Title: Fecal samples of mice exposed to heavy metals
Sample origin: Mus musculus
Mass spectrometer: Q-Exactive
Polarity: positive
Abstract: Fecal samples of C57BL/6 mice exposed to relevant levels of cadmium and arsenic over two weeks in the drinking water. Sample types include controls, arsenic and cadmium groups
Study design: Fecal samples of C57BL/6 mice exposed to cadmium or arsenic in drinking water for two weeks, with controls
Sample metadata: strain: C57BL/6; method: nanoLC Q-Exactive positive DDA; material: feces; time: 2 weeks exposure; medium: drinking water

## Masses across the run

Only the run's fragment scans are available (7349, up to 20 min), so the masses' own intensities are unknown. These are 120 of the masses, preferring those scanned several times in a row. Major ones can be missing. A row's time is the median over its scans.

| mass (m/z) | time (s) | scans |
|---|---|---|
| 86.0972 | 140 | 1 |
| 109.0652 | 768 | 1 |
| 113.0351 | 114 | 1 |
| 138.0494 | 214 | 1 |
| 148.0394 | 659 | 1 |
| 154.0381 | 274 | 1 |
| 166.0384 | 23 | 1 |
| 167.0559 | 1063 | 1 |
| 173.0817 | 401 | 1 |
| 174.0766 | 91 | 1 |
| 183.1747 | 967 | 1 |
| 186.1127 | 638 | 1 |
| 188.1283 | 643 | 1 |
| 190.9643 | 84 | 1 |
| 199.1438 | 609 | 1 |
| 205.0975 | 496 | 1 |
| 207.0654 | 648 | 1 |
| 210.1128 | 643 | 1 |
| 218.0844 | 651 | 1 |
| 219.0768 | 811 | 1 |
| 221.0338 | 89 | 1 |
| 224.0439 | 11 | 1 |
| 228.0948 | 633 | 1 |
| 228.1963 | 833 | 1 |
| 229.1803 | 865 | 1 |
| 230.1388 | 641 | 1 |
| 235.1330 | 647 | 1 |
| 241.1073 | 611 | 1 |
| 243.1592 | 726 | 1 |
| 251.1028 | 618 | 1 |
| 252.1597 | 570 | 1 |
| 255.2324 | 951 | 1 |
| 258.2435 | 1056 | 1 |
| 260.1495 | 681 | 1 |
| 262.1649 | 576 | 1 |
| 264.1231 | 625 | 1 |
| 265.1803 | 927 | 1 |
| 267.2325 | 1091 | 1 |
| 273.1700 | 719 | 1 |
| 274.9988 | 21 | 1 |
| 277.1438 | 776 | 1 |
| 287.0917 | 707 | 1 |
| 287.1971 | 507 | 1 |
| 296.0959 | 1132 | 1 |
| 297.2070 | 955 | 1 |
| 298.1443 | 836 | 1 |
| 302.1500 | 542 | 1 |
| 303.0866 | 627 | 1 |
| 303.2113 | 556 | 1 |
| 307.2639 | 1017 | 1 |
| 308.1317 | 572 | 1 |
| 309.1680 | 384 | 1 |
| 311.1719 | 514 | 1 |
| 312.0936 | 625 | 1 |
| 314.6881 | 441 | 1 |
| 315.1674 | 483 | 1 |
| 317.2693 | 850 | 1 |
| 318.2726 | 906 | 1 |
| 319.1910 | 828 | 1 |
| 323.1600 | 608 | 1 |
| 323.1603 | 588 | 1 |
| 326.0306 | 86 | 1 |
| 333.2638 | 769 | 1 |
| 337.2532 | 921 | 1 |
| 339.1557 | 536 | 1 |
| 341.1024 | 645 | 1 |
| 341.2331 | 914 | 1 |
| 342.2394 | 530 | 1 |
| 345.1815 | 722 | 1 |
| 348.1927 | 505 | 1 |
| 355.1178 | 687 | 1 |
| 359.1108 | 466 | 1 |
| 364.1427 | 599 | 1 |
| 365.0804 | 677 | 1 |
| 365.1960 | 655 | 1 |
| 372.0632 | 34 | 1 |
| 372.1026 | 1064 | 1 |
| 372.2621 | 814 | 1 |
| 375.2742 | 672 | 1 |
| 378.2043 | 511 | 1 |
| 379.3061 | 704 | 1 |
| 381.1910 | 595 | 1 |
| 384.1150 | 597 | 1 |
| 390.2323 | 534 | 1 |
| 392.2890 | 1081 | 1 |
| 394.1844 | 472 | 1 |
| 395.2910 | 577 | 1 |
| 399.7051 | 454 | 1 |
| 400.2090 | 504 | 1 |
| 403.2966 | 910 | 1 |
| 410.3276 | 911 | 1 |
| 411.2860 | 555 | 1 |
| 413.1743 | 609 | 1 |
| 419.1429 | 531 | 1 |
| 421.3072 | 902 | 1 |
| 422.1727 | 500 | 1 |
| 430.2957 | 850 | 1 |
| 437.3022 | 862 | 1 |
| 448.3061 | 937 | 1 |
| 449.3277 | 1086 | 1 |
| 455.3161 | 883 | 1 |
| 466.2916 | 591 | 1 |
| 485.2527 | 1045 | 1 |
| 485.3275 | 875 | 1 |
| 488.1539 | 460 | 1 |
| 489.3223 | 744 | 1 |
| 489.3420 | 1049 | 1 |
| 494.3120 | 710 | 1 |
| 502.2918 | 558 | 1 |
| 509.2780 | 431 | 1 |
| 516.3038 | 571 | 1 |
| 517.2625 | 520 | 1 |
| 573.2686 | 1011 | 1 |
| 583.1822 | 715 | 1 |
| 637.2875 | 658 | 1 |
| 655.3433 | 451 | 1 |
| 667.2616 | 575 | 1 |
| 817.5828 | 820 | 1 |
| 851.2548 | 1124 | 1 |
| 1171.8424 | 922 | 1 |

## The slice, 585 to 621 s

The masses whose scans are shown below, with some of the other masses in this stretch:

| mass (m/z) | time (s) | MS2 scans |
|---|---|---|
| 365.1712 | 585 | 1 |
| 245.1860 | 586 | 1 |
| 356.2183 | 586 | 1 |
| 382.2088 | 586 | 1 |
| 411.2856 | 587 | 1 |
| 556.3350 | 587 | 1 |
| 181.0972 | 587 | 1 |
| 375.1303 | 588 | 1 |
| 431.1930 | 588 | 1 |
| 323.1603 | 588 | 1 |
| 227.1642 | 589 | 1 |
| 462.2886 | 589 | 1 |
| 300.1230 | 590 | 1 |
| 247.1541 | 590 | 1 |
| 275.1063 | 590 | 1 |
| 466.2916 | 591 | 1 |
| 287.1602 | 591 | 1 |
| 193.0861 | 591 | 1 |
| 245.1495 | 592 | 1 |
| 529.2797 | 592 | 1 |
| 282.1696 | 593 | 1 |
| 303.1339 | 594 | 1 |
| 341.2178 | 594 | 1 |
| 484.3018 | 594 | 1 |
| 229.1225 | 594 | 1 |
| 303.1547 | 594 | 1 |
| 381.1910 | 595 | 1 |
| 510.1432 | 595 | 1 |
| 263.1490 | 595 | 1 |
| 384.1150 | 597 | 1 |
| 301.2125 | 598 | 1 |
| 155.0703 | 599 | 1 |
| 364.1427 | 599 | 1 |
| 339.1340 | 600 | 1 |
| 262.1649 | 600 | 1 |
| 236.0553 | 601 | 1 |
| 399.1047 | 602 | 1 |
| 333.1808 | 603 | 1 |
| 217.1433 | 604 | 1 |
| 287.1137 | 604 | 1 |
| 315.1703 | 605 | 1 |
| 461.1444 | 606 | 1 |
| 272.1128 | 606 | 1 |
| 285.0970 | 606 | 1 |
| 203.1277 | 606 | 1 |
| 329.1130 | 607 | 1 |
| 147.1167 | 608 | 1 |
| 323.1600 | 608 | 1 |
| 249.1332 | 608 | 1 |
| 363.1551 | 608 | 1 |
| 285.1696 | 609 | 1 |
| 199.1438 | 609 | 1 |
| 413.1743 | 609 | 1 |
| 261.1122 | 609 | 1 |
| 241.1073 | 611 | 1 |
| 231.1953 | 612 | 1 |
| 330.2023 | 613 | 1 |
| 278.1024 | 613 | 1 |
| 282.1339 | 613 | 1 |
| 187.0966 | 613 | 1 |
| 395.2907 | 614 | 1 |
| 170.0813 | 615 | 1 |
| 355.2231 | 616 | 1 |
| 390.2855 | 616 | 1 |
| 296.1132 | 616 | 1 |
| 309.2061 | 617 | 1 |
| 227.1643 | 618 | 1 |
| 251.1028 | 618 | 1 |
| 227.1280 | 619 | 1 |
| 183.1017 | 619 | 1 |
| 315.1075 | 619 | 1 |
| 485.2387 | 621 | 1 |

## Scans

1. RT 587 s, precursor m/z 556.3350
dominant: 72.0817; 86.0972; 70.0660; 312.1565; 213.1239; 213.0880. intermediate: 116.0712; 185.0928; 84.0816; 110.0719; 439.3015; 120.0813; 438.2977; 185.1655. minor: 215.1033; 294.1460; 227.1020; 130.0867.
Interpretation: Ion C26H46N5O8+, likely [M+H]+ of C26H45N5O8; structure open. (p = 0.94).
Peak formulas, by exact mass:
- m/z 70.0660 C4H8N+
- m/z 72.0817 C4H10N+
- m/z 84.0816 C5H10N+
- m/z 86.0972 C5H12N+
- m/z 110.0719 C5H8N3+
- m/z 116.0712 C5H10NO2+
- m/z 120.0813 C8H10N+
- m/z 130.0867 C6H12NO2+
- m/z 185.0928 C8H13N2O3+
- m/z 185.1655 C10H21N2O+
- m/z 213.0880 C9H13N2O4+
- m/z 213.1239 C10H17N2O3+
- m/z 215.1033 C9H15N2O4+
- m/z 294.1460 C14H20N3O4+
- m/z 312.1565 C14H22N3O5+
- m/z 438.2977 C23H40N3O5+

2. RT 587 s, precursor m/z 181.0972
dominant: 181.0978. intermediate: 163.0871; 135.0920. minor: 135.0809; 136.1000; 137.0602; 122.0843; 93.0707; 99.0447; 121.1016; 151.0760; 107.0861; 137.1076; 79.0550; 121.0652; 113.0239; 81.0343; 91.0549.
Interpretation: The ion is C9H13N2O2+. (p = 0.99).
Peak formulas, by exact mass:
- m/z 79.0550 C6H7+
- m/z 81.0343 C5H5O+
- m/z 91.0549 C7H7+ loss of C2H6N2O2
- m/z 93.0707 C7H9+ loss of C2H4N2O2
- m/z 99.0447 C5H7O2+ loss of C4H6N2
- m/z 107.0861 C8H11+ loss of CH2N2O2
- m/z 121.0652 C8H9O+ loss of CH4N2O
- m/z 122.0843 C7H10N2+•
- m/z 135.0920 C8H11N2+ loss of CH2O2
- m/z 136.1000 C8H12N2+•
- m/z 137.0602 C8H9O2+ loss of CH4N2
- m/z 137.1076 C8H13N2+ loss of CO2
- m/z 163.0871 C9H11N2O+ loss of H2O
- m/z 181.0978 C9H13N2O2+ precursor

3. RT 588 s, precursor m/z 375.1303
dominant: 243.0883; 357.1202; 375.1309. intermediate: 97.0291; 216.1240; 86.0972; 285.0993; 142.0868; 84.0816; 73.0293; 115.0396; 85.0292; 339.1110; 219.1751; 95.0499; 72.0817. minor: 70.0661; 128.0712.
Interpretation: Ion C17H19N4O6+, likely [M+H]+ of C17H18N4O6; structure open. (p = 0.92). Class: Pteridines and derivatives.
Peak formulas, by exact mass:
- m/z 70.0661 C4H8N+
- m/z 72.0817 C4H10N+
- m/z 73.0293 C3H5O2+
- m/z 84.0816 C5H10N+
- m/z 85.0292 C4H5O2+
- m/z 86.0972 C5H12N+
- m/z 95.0499 C6H7O+
- m/z 97.0291 C5H5O2+
- m/z 115.0396 C5H7O3+
- m/z 128.0712 C6H10NO2+
- m/z 142.0868 C7H12NO2+
- m/z 243.0883 C12H11N4O2+
- m/z 285.0993 C14H13N4O3+ loss of C3H6O3
- m/z 339.1110 C17H15N4O4+ loss of 2 H2O
- m/z 357.1202 C17H17N4O5+ loss of H2O
- m/z 375.1309 C17H19N4O6+ precursor

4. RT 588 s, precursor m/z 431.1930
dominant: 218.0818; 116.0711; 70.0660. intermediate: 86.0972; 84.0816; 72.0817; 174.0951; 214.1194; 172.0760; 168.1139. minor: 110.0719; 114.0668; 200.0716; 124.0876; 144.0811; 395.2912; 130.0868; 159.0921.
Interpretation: Ion C21H27N4O6+, likely [M+H]+ of C21H26N4O6; structure open. This scan alone may not settle the call. (p = 0.71).
Peak formulas, by exact mass:
- m/z 70.0660 C4H8N+
- m/z 72.0817 C4H10N+
- m/z 84.0816 C5H10N+
- m/z 86.0972 C5H12N+
- m/z 110.0719 C5H8N3+
- m/z 114.0668 C4H8N3O+
- m/z 116.0711 C5H10NO2+
- m/z 124.0876 C6H10N3+
- m/z 130.0868 C6H12NO2+
- m/z 144.0811 C10H10N+
- m/z 159.0921 C10H11N2+
- m/z 168.1139 C8H14N3O+
- m/z 172.0760 C11H10NO+
- m/z 200.0716 C12H10NO2+
- m/z 214.1194 C9H16N3O3+
- m/z 218.0818 C12H12NO3+

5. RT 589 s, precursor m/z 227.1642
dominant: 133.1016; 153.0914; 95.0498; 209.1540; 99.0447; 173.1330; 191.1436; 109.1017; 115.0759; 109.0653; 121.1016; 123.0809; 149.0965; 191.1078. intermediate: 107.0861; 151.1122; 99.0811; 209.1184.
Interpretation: Level 3: related to the [M+H]+ ion of 7-methylidene-10-oxo-4-propan-2-ylundec-5-enoic acid, C=C(C=CC(CCC(=O)O)C(C)C)CCC(C)=O, with -C2H2 (-26.0157 Da). 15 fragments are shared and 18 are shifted. So [M+H]+ of C13H22O3. The formula is firmer than the structure.
Peak formulas, by exact mass:
- m/z 95.0498 C6H7O+
- m/z 99.0447 C5H7O2+
- m/z 107.0861 C8H11+
- m/z 109.0653 C7H9O+
- m/z 109.1017 C8H13+
- m/z 115.0759 C6H11O2+
- m/z 121.1016 C9H13+
- m/z 123.0809 C8H11O+
- m/z 133.1016 C10H13+
- m/z 149.0965 C10H13O+
- m/z 151.1122 C10H15O+ loss of C3H8O2
- m/z 153.0914 C9H13O2+ loss of C4H10O
- m/z 173.1330 C13H17+ loss of 3 H2O
- m/z 191.1436 C13H19O+ loss of 2 H2O
- m/z 209.1540 C13H21O2+ loss of H2O

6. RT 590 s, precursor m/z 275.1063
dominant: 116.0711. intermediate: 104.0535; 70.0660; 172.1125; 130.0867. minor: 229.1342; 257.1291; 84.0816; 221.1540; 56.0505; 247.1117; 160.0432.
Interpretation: Ion C11H19N2O4S+, likely [M+H]+ of C11H18N2O4S; structure open. (p = 0.97). Class: Carboxylic acids and derivatives.
Peak formulas, by exact mass:
- m/z 70.0660 C4H8N+
- m/z 104.0535 C4H10NS+
- m/z 116.0711 C5H10NO2+
- m/z 130.0867 C6H12NO2+
Ranked candidates for C11H18N2O4S [M+H]+:
- CSCCC(NC=O)C(=O)N1CCCC1C(=O)O (in silico) (0.23)
- something else (0.77)

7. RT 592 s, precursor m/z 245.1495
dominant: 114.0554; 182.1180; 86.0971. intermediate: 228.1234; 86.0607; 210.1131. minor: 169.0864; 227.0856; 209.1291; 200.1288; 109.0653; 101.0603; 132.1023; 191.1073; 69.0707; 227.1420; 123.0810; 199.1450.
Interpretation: Ion C11H21N2O4+, likely [M+H]+ of C11H20N2O4; structure open. (p = 0.94). Class: Carboxylic acids and derivatives.
Peak formulas, by exact mass:
- m/z 86.0607 C4H8NO+
- m/z 86.0971 C5H12N+
- m/z 109.0653 C7H9O+
- m/z 114.0554 C5H8NO2+
- m/z 169.0864 C9H13O3+ loss of C2H8N2O
- m/z 182.1180 C10H16NO2+ loss of CH5NO2
- m/z 200.1288 C10H18NO3+ loss of CH3NO
- m/z 209.1291 C11H17N2O2+ loss of 2 H2O
- m/z 210.1131 C11H16NO3+ loss of H2O + NH3
- m/z 228.1234 C11H18NO4+ loss of NH3
Ranked candidates for C11H20N2O4 [M+H]+:
- CC(C)CC(NC(=O)CCCC(N)=O)C(=O)O (in silico) (0.11)
- CCC(C)C(NC(=O)CCCC(N)=O)C(=O)O (in silico) (0.07)
- something else (0.82)

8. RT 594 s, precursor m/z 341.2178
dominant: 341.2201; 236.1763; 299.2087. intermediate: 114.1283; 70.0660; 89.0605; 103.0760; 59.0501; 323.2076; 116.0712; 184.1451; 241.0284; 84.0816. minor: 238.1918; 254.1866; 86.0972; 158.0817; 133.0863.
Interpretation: Ion C16H29N4O4+, likely [M+H]+ of C16H28N4O4; structure open. (p = 0.92). Class: Carboxylic acids and derivatives.
Peak formulas, by exact mass:
- m/z 59.0501 C3H7O+
- m/z 70.0660 C4H8N+
- m/z 84.0816 C5H10N+
- m/z 86.0972 C5H12N+
- m/z 103.0760 C5H11O2+
- m/z 114.1283 C7H16N+
- m/z 116.0712 C5H10NO2+
- m/z 158.0817 C7H12NO3+
- m/z 184.1451 C9H18N3O+
- m/z 236.1763 C13H22N3O+
- m/z 238.1918 C13H24N3O+
- m/z 254.1866 C13H24N3O2+ loss of C3H5NO2
- m/z 299.2087 C14H27N4O3+ loss of C2H2O
- m/z 341.2201 C16H29N4O4+ precursor

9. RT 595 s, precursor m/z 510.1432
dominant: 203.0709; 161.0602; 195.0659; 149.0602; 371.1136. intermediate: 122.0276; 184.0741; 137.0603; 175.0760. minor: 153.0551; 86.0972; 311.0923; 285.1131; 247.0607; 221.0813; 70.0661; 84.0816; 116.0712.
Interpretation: Ion C23H28NO10S+, likely [M+H]+ of C23H27NO10S; structure open. (p = 0.96).
Peak formulas, by exact mass:
- m/z 70.0661 C4H8N+
- m/z 84.0816 C5H10N+
- m/z 86.0972 C5H12N+
- m/z 116.0712 C5H10NO2+
- m/z 122.0276 C3H8NO2S+
- m/z 137.0603 C8H9O2+
- m/z 149.0602 C9H9O2+
- m/z 153.0551 C8H9O3+
- m/z 161.0602 C10H9O2+
- m/z 175.0760 C11H11O2+
- m/z 195.0659 C10H11O4+
- m/z 203.0709 C12H11O3+
- m/z 221.0813 C12H13O4+
- m/z 247.0607 C13H11O5+
- m/z 285.1131 C17H17O4+
- m/z 311.0923 C18H15O5+
- m/z 371.1136 C20H19O7+

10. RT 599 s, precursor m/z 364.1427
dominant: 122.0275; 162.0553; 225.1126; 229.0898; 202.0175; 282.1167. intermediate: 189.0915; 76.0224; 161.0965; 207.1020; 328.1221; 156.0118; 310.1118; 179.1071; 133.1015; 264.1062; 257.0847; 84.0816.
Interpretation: Ion C15H26NO7S+, likely [M+H]+ of C15H25NO7S; structure open. (p = 0.95). Class: Carboxylic acids and derivatives.
Peak formulas, by exact mass:
- m/z 76.0224 C2H6NS+
- m/z 84.0816 C5H10N+
- m/z 122.0275 C3H8NO2S+
- m/z 133.1015 C10H13+
- m/z 156.0118 C6H6NO2S+
- m/z 161.0965 C11H13O+
- m/z 162.0553 C9H8NO2+
- m/z 179.1071 C11H15O2+
- m/z 189.0915 C12H13O2+
- m/z 202.0175 C7H8NO4S+
- m/z 207.1020 C12H15O3+
- m/z 225.1126 C12H17O4+
- m/z 229.0898 C11H17O3S+
- m/z 257.0847 C12H17O4S+
- m/z 264.1062 C14H18NO2S+
- m/z 282.1167 C14H20NO3S+
- m/z 310.1118 C15H20NO4S+ loss of 3 H2O
- m/z 328.1221 C15H22NO5S+ loss of 2 H2O

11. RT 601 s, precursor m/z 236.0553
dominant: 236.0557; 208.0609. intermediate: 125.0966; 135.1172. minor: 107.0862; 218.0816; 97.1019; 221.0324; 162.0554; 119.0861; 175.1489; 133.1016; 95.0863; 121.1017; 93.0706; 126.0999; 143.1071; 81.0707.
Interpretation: Ion C11H10NO5+, likely [M+H]+ of C11H9NO5; structure open. (p = 0.96).
Peak formulas, by exact mass:
- m/z 162.0554 C9H8NO2+ loss of C2H2O3
- m/z 208.0609 C10H10NO4+ loss of CO
- m/z 236.0557 C11H10NO5+ precursor

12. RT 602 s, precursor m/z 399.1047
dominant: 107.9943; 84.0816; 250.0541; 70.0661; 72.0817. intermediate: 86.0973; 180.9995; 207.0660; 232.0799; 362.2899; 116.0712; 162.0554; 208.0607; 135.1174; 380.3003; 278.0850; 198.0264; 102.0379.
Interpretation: Fragments with one fitting formula: 135.1174 C10H15+, 116.0712 C5H10NO2+, 86.0973 C5H12N+, 84.0816 C5H10N+, 72.0817 C4H10N+, 70.0661 C4H8N+. Commonly read as 86.0973 (leucine or isoleucine immonium), 84.0816 (lysine or pipecolate immonium), 70.0661 (proline immonium), though other structures fit. Formula candidates: C17H23N2O5S2+, score 0.27.

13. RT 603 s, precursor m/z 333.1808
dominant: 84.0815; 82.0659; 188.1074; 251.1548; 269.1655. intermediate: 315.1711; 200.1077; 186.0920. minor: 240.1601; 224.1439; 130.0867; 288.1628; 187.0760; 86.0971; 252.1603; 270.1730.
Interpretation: Tentative composition C18H25N2O4+. (p = 0.63).
Peak formulas, by exact mass:
- m/z 82.0659 C5H8N+
- m/z 84.0815 C5H10N+
- m/z 130.0867 C6H12NO2+
- m/z 186.0920 C12H12NO+
- m/z 188.1074 C12H14NO+
- m/z 200.1077 C13H14NO+
- m/z 224.1439 C16H18N+
- m/z 240.1601 C13H22NO3+ loss of C5H3NO
- m/z 251.1548 C17H19N2+
- m/z 269.1655 C17H21N2O+ loss of CH2O2 + H2O
- m/z 315.1711 C18H23N2O3+ loss of H2O

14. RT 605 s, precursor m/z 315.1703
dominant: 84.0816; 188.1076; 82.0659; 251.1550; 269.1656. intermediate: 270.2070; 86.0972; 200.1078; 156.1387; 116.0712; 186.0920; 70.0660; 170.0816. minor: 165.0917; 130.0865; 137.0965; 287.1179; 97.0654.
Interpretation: Tentative composition C18H23N2O3+. (p = 0.77).
Peak formulas, by exact mass:
- m/z 70.0660 C4H8N+
- m/z 82.0659 C5H8N+
- m/z 84.0816 C5H10N+
- m/z 86.0972 C5H12N+
- m/z 97.0654 C6H9O+
- m/z 116.0712 C5H10NO2+
- m/z 130.0865 C6H12NO2+
- m/z 137.0965 C9H13O+
- m/z 156.1387 C9H18NO+
- m/z 165.0917 C10H13O2+
- m/z 170.0816 C8H12NO3+
- m/z 186.0920 C12H12NO+
- m/z 188.1076 C12H14NO+
- m/z 200.1078 C13H14NO+
- m/z 251.1550 C17H19N2+ loss of CH2O2 + H2O
- m/z 269.1656 C17H21N2O+ loss of CH2O2

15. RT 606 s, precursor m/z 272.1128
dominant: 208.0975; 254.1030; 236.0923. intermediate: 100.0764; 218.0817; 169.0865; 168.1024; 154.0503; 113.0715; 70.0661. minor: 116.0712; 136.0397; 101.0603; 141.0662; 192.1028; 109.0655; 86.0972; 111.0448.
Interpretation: Ion C12H18NO6+, likely [M+H]+ of C12H17NO6; structure open. (p = 0.95).
Peak formulas, by exact mass:
- m/z 70.0661 C4H8N+
- m/z 86.0972 C5H12N+
- m/z 100.0764 C5H10NO+
- m/z 101.0603 C5H9O2+
- m/z 109.0655 C7H9O+
- m/z 111.0448 C6H7O2+
- m/z 116.0712 C5H10NO2+
- m/z 136.0397 C7H6NO2+
- m/z 154.0503 C7H8NO3+
- m/z 168.1024 C9H14NO2+
- m/z 169.0865 C9H13O3+
- m/z 192.1028 C11H14NO2+ loss of CH4O4
- m/z 208.0975 C11H14NO3+ loss of CH2O2 + H2O
- m/z 218.0817 C12H12NO3+ loss of 3 H2O
- m/z 236.0923 C12H14NO4+ loss of 2 H2O
- m/z 254.1030 C12H16NO5+ loss of H2O

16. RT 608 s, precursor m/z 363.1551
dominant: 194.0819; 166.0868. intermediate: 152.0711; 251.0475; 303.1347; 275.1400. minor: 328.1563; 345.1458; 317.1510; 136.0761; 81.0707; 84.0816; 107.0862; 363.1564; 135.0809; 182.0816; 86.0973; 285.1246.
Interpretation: Tentative composition C18H23N2O6+. (p = 0.50).
Peak formulas, by exact mass:
- m/z 152.0711 C8H10NO2+
- m/z 166.0868 C9H12NO2+
- m/z 194.0819 C10H12NO3+
- m/z 275.1400 C15H19N2O3+ loss of C3H4O3
- m/z 303.1347 C16H19N2O4+ loss of C2H4O2
- m/z 345.1458 C18H21N2O5+ loss of H2O
- m/z 363.1564 C18H23N2O6+ precursor

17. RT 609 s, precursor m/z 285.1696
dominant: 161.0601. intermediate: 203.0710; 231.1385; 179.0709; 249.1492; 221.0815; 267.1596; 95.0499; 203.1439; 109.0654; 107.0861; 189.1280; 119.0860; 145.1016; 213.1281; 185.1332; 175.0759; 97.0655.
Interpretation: The ion is C15H25O5+. (p = 0.96).
Peak formulas, by exact mass:
- m/z 95.0499 C6H7O+
- m/z 97.0655 C6H9O+
- m/z 107.0861 C8H11+
- m/z 109.0654 C7H9O+
- m/z 119.0860 C9H11+
- m/z 145.1016 C11H13+
- m/z 185.1332 C14H17+
- m/z 189.1280 C13H17O+
- m/z 203.1439 C14H19O+
- m/z 213.1281 C15H17O+
- m/z 231.1385 C15H19O2+ loss of 3 H2O
- m/z 249.1492 C15H21O3+ loss of 2 H2O
- m/z 267.1596 C15H23O4+ loss of H2O

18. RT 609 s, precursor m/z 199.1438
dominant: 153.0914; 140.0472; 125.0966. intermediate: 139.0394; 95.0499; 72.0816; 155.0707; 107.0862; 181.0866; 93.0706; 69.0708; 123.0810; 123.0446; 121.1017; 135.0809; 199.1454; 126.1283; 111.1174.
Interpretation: Fragments with one fitting formula: 126.1283 C8H16N+, 121.1017 C9H13+, 111.1174 C8H15+, 107.0862 C8H11+, 95.0499 C6H7O+, 93.0706 C7H9+, 72.0816 C4H10N+, 69.0708 C5H9+.

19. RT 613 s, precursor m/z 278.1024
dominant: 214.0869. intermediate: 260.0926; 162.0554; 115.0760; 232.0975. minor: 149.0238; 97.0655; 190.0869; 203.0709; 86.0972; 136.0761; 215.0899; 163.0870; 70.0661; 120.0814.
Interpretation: Ion C14H16NO5+, likely [M+H]+ of C14H15NO5; structure open. (p = 0.84).
Peak formulas, by exact mass:
- m/z 97.0655 C6H9O+
- m/z 115.0760 C6H11O2+
- m/z 149.0238 C8H5O3+
- m/z 162.0554 C9H8NO2+
- m/z 190.0869 C11H12NO2+ loss of C3H4O3
- m/z 203.0709 C12H11O3+ loss of C2H5NO2
- m/z 214.0869 C13H12NO2+ loss of CH2O2 + H2O
- m/z 232.0975 C13H14NO3+ loss of CH2O2
- m/z 260.0926 C14H14NO4+ loss of H2O

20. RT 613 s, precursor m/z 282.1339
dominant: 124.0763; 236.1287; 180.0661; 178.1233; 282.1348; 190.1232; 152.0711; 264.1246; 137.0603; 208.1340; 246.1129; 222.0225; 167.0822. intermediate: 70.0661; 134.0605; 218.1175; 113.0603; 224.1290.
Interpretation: Ion C14H20NO5+, likely [M+H]+ of C14H19NO5; structure open. (p = 0.92).
Peak formulas, by exact mass:
- m/z 70.0661 C4H8N+
- m/z 113.0603 C6H9O2+
- m/z 124.0763 C7H10NO+
- m/z 134.0605 C8H8NO+
- m/z 137.0603 C8H9O2+
- m/z 152.0711 C8H10NO2+
- m/z 178.1233 C11H16NO+
- m/z 180.0661 C9H10NO3+
- m/z 190.1232 C12H16NO+ loss of C2H4O4
- m/z 208.1340 C12H18NO2+ loss of C2H2O3
- m/z 218.1175 C13H16NO2+ loss of CH2O2 + H2O
- m/z 224.1290 C12H18NO3+ loss of C2H2O2
- m/z 236.1287 C13H18NO3+ loss of CH2O2
- m/z 246.1129 C14H16NO3+ loss of 2 H2O
- m/z 264.1246 C14H18NO4+ loss of H2O
- m/z 282.1348 C14H20NO5+ precursor

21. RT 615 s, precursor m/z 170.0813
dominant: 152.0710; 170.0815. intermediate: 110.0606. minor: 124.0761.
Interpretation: Ion C8H12NO3+, likely [M+H]+ of C8H11NO3; structure open. (p = 0.86).
Peak formulas, by exact mass:
- m/z 110.0606 C6H8NO+ loss of C2H4O2
- m/z 152.0710 C8H10NO2+ loss of H2O
- m/z 170.0815 C8H12NO3+ precursor

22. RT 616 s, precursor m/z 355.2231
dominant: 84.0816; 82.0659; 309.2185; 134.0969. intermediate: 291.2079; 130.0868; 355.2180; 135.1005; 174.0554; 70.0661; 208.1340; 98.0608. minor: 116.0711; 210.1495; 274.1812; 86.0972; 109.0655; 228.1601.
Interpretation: Tentative composition C18H31N2O5+. This ion alone may not settle the call. (p = 0.83).
Peak formulas, by exact mass:
- m/z 70.0661 C4H8N+
- m/z 82.0659 C5H8N+
- m/z 84.0816 C5H10N+
- m/z 86.0972 C5H12N+
- m/z 98.0608 C5H8NO+
- m/z 109.0655 C7H9O+
- m/z 116.0711 C5H10NO2+
- m/z 130.0868 C6H12NO2+
- m/z 134.0969 C9H12N+
- m/z 174.0554 C10H8NO2+
- m/z 208.1340 C12H18NO2+
- m/z 210.1495 C12H20NO2+
- m/z 228.1601 C12H22NO3+
- m/z 274.1812 C17H24NO2+
- m/z 291.2079 C17H27N2O2+ loss of CH2O2 + H2O
- m/z 309.2185 C17H29N2O3+ loss of CH2O2

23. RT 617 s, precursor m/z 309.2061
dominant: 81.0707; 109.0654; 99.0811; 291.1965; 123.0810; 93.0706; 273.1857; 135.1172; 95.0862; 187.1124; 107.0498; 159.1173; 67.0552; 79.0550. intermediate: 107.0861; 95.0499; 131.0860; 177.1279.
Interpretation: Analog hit: FA 18:3;O2 | [M+H-H2O]+ | delta +15.9949 | +O. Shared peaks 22, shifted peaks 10. Ion formula C18H29O4+. Treat the relationship as a lead only.
Peak formulas, by exact mass:
- m/z 67.0552 C5H7+
- m/z 79.0550 C6H7+
- m/z 81.0707 C6H9+
- m/z 93.0706 C7H9+
- m/z 95.0499 C6H7O+
- m/z 95.0862 C7H11+
- m/z 99.0811 C6H11O+
- m/z 107.0498 C7H7O+
- m/z 107.0861 C8H11+
- m/z 109.0654 C7H9O+
- m/z 123.0810 C8H11O+
- m/z 131.0860 C10H11+
- m/z 135.1172 C10H15+
- m/z 159.1173 C12H15+
- m/z 177.1279 C12H17O+
- m/z 291.1965 C18H27O3+ loss of H2O

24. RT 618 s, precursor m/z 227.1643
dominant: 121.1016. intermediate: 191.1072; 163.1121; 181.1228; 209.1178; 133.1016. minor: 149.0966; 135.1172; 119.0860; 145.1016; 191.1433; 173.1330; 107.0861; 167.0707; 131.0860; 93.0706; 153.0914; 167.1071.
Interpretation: Ion C13H23O3+, likely [M+H]+ of C13H22O3; structure open. (p = 0.97).
Peak formulas, by exact mass:
- m/z 107.0861 C8H11+
- m/z 119.0860 C9H11+
- m/z 121.1016 C9H13+
- m/z 131.0860 C10H11+
- m/z 133.1016 C10H13+
- m/z 135.1172 C10H15+ loss of C3H8O3
- m/z 145.1016 C11H13+
- m/z 149.0966 C10H13O+
- m/z 163.1121 C11H15O+
- m/z 173.1330 C13H17+ loss of 3 H2O
- m/z 181.1228 C11H17O2+ loss of C2H6O
- m/z 191.1433 C13H19O+ loss of 2 H2O

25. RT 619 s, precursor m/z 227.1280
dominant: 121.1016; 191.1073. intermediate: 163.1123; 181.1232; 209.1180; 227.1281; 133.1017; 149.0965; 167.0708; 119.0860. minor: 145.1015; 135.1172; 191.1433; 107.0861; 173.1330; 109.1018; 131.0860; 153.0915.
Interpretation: The ion is C12H19O4+. (p = 1.00).
Peak formulas, by exact mass:
- m/z 107.0861 C8H11+
- m/z 109.1018 C8H13+
- m/z 119.0860 C9H11+
- m/z 121.1016 C9H13+
- m/z 131.0860 C10H11+
- m/z 133.1017 C10H13+ loss of C2H6O4
- m/z 135.1172 C10H15+ loss of C2H4O4
- m/z 145.1015 C11H13+
- m/z 149.0965 C10H13O+ loss of C2H6O3
- m/z 153.0915 C9H13O2+ loss of C3H6O2
- m/z 163.1123 C11H15O+ loss of CH2O2 + H2O
- m/z 167.0708 C9H11O3+ loss of C3H8O
- m/z 181.1232 C11H17O2+ loss of CH2O2
- m/z 191.1073 C12H15O2+ loss of 2 H2O
- m/z 209.1180 C12H17O3+ loss of H2O
- m/z 227.1281 C12H19O4+ precursor

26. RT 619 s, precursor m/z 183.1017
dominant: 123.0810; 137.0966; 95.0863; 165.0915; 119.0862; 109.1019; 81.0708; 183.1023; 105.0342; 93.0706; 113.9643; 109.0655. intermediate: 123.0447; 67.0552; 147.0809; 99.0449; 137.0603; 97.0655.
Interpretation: The ion is C10H15O3+. (p = 1.00).
Peak formulas, by exact mass:
- m/z 67.0552 C5H7+
- m/z 81.0708 C6H9+
- m/z 93.0706 C7H9+ loss of C3H6O3
- m/z 95.0863 C7H11+ loss of C3H4O3
- m/z 97.0655 C6H9O+ loss of C4H6O2
- m/z 99.0449 C5H7O2+ loss of C5H8O
- m/z 105.0342 C7H5O+
- m/z 109.0655 C7H9O+ loss of C3H6O2
- m/z 109.1019 C8H13+ loss of C2H2O3
- m/z 119.0862 C9H11+ loss of CH2O2 + H2O
- m/z 123.0447 C7H7O2+ loss of C3H8O
- m/z 123.0810 C8H11O+ loss of C2H4O2
- m/z 137.0603 C8H9O2+ loss of C2H6O
- m/z 137.0966 C9H13O+ loss of CH2O2
- m/z 147.0809 C10H11O+ loss of 2 H2O
- m/z 165.0915 C10H13O2+ loss of H2O
- m/z 183.1023 C10H15O3+ precursor

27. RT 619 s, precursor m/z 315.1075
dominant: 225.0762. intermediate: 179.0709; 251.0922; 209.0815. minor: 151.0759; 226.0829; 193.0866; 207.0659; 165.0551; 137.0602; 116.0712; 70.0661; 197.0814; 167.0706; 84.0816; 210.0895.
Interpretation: Tentative composition C14H19O8+. (p = 0.62).
Peak formulas, by exact mass:
- m/z 151.0759 C9H11O2+
- m/z 179.0709 C10H11O3+
- m/z 193.0866 C11H13O3+
- m/z 207.0659 C11H11O4+
- m/z 209.0815 C11H13O4+
- m/z 225.0762 C11H13O5+ loss of C3H6O3
- m/z 251.0922 C13H15O5+ loss of CH2O2 + H2O

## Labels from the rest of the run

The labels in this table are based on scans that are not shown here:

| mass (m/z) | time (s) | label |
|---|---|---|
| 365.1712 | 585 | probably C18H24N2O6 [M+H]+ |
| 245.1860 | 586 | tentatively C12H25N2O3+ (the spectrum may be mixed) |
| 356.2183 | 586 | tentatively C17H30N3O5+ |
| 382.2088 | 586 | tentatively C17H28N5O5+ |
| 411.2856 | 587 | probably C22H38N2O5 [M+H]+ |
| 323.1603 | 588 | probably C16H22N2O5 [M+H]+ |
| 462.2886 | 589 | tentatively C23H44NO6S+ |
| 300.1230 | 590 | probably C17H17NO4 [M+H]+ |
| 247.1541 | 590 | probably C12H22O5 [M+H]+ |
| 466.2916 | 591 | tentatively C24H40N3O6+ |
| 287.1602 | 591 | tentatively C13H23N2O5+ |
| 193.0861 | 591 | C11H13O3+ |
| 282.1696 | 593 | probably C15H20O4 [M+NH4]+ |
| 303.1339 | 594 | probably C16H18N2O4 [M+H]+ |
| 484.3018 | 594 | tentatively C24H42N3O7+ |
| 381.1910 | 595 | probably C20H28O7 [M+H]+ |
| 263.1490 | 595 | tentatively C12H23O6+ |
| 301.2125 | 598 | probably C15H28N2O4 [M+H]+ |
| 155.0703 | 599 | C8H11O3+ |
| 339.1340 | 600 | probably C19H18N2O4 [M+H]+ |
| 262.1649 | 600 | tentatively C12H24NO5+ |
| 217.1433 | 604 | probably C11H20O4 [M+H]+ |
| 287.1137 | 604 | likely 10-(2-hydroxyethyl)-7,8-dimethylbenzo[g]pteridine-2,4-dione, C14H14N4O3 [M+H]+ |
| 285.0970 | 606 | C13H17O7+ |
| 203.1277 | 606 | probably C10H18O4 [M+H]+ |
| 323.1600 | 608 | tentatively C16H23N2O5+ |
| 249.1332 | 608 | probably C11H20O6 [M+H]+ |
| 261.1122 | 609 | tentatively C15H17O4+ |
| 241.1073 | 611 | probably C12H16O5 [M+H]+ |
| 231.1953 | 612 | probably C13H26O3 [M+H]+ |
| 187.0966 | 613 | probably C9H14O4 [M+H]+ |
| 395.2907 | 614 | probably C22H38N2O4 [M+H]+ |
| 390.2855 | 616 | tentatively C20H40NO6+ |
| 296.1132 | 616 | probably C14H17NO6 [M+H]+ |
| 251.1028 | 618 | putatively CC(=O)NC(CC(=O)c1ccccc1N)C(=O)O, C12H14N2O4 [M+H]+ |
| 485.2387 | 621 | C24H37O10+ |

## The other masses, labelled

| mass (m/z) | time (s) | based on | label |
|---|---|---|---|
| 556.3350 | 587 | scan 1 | probably C26H45N5O8 [M+H]+ |
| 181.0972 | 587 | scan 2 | C9H13N2O2+ |
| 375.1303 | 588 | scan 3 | probably C17H18N4O6 [M+H]+ |
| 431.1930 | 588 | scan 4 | probably C21H26N4O6 [M+H]+ |
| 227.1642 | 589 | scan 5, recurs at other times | probably C13H22O3 [M+H]+ (perhaps background, or a peak's tail) |
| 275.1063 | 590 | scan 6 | probably C11H18N2O4S [M+H]+ |
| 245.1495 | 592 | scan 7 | probably C11H20N2O4 [M+H]+ |
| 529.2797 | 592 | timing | probably [2M+H]+ of the molecule that gives 282.1696 (C15H20O4) |
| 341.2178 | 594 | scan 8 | probably C16H28N4O4 [M+H]+ |
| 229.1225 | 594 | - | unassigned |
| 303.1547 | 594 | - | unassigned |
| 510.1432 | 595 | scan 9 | probably C23H27NO10S [M+H]+ |
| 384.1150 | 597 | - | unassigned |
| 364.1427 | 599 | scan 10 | probably C15H25NO7S [M+H]+ |
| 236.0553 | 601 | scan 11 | probably C11H9NO5 [M+H]+ |
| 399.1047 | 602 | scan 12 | unassigned |
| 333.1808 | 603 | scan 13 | tentatively C18H25N2O4+ |
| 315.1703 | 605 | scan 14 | tentatively C18H23N2O3+ |
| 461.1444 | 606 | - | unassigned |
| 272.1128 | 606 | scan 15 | probably C12H17NO6 [M+H]+ |
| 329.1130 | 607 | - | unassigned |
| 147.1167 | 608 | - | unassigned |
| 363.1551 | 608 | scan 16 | tentatively C18H23N2O6+ |
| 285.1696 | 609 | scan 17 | C15H25O5+ |
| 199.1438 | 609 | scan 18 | unassigned |
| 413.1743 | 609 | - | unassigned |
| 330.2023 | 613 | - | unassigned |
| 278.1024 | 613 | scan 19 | probably C14H15NO5 [M+H]+ |
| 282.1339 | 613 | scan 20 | probably C14H19NO5 [M+H]+ |
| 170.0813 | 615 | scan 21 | probably C8H11NO3 [M+H]+ |
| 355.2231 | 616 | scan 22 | tentatively C18H31N2O5+ |
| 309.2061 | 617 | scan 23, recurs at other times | C18H29O4+ (perhaps background, or a peak's tail) |
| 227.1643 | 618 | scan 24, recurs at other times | probably C13H22O3 [M+H]+ (perhaps background, or a peak's tail) |
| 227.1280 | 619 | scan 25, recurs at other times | C12H19O4+ (perhaps background, or a peak's tail) |
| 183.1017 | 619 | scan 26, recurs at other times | C10H15O3+ (perhaps background, or a peak's tail) |
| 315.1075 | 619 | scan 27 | tentatively C14H19O8+ |

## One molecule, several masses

- At 593 s, 2 masses probably come from one molecule, C15H20O4: 282.1696 [M+NH4]+ and 529.2797 [2M+H]+.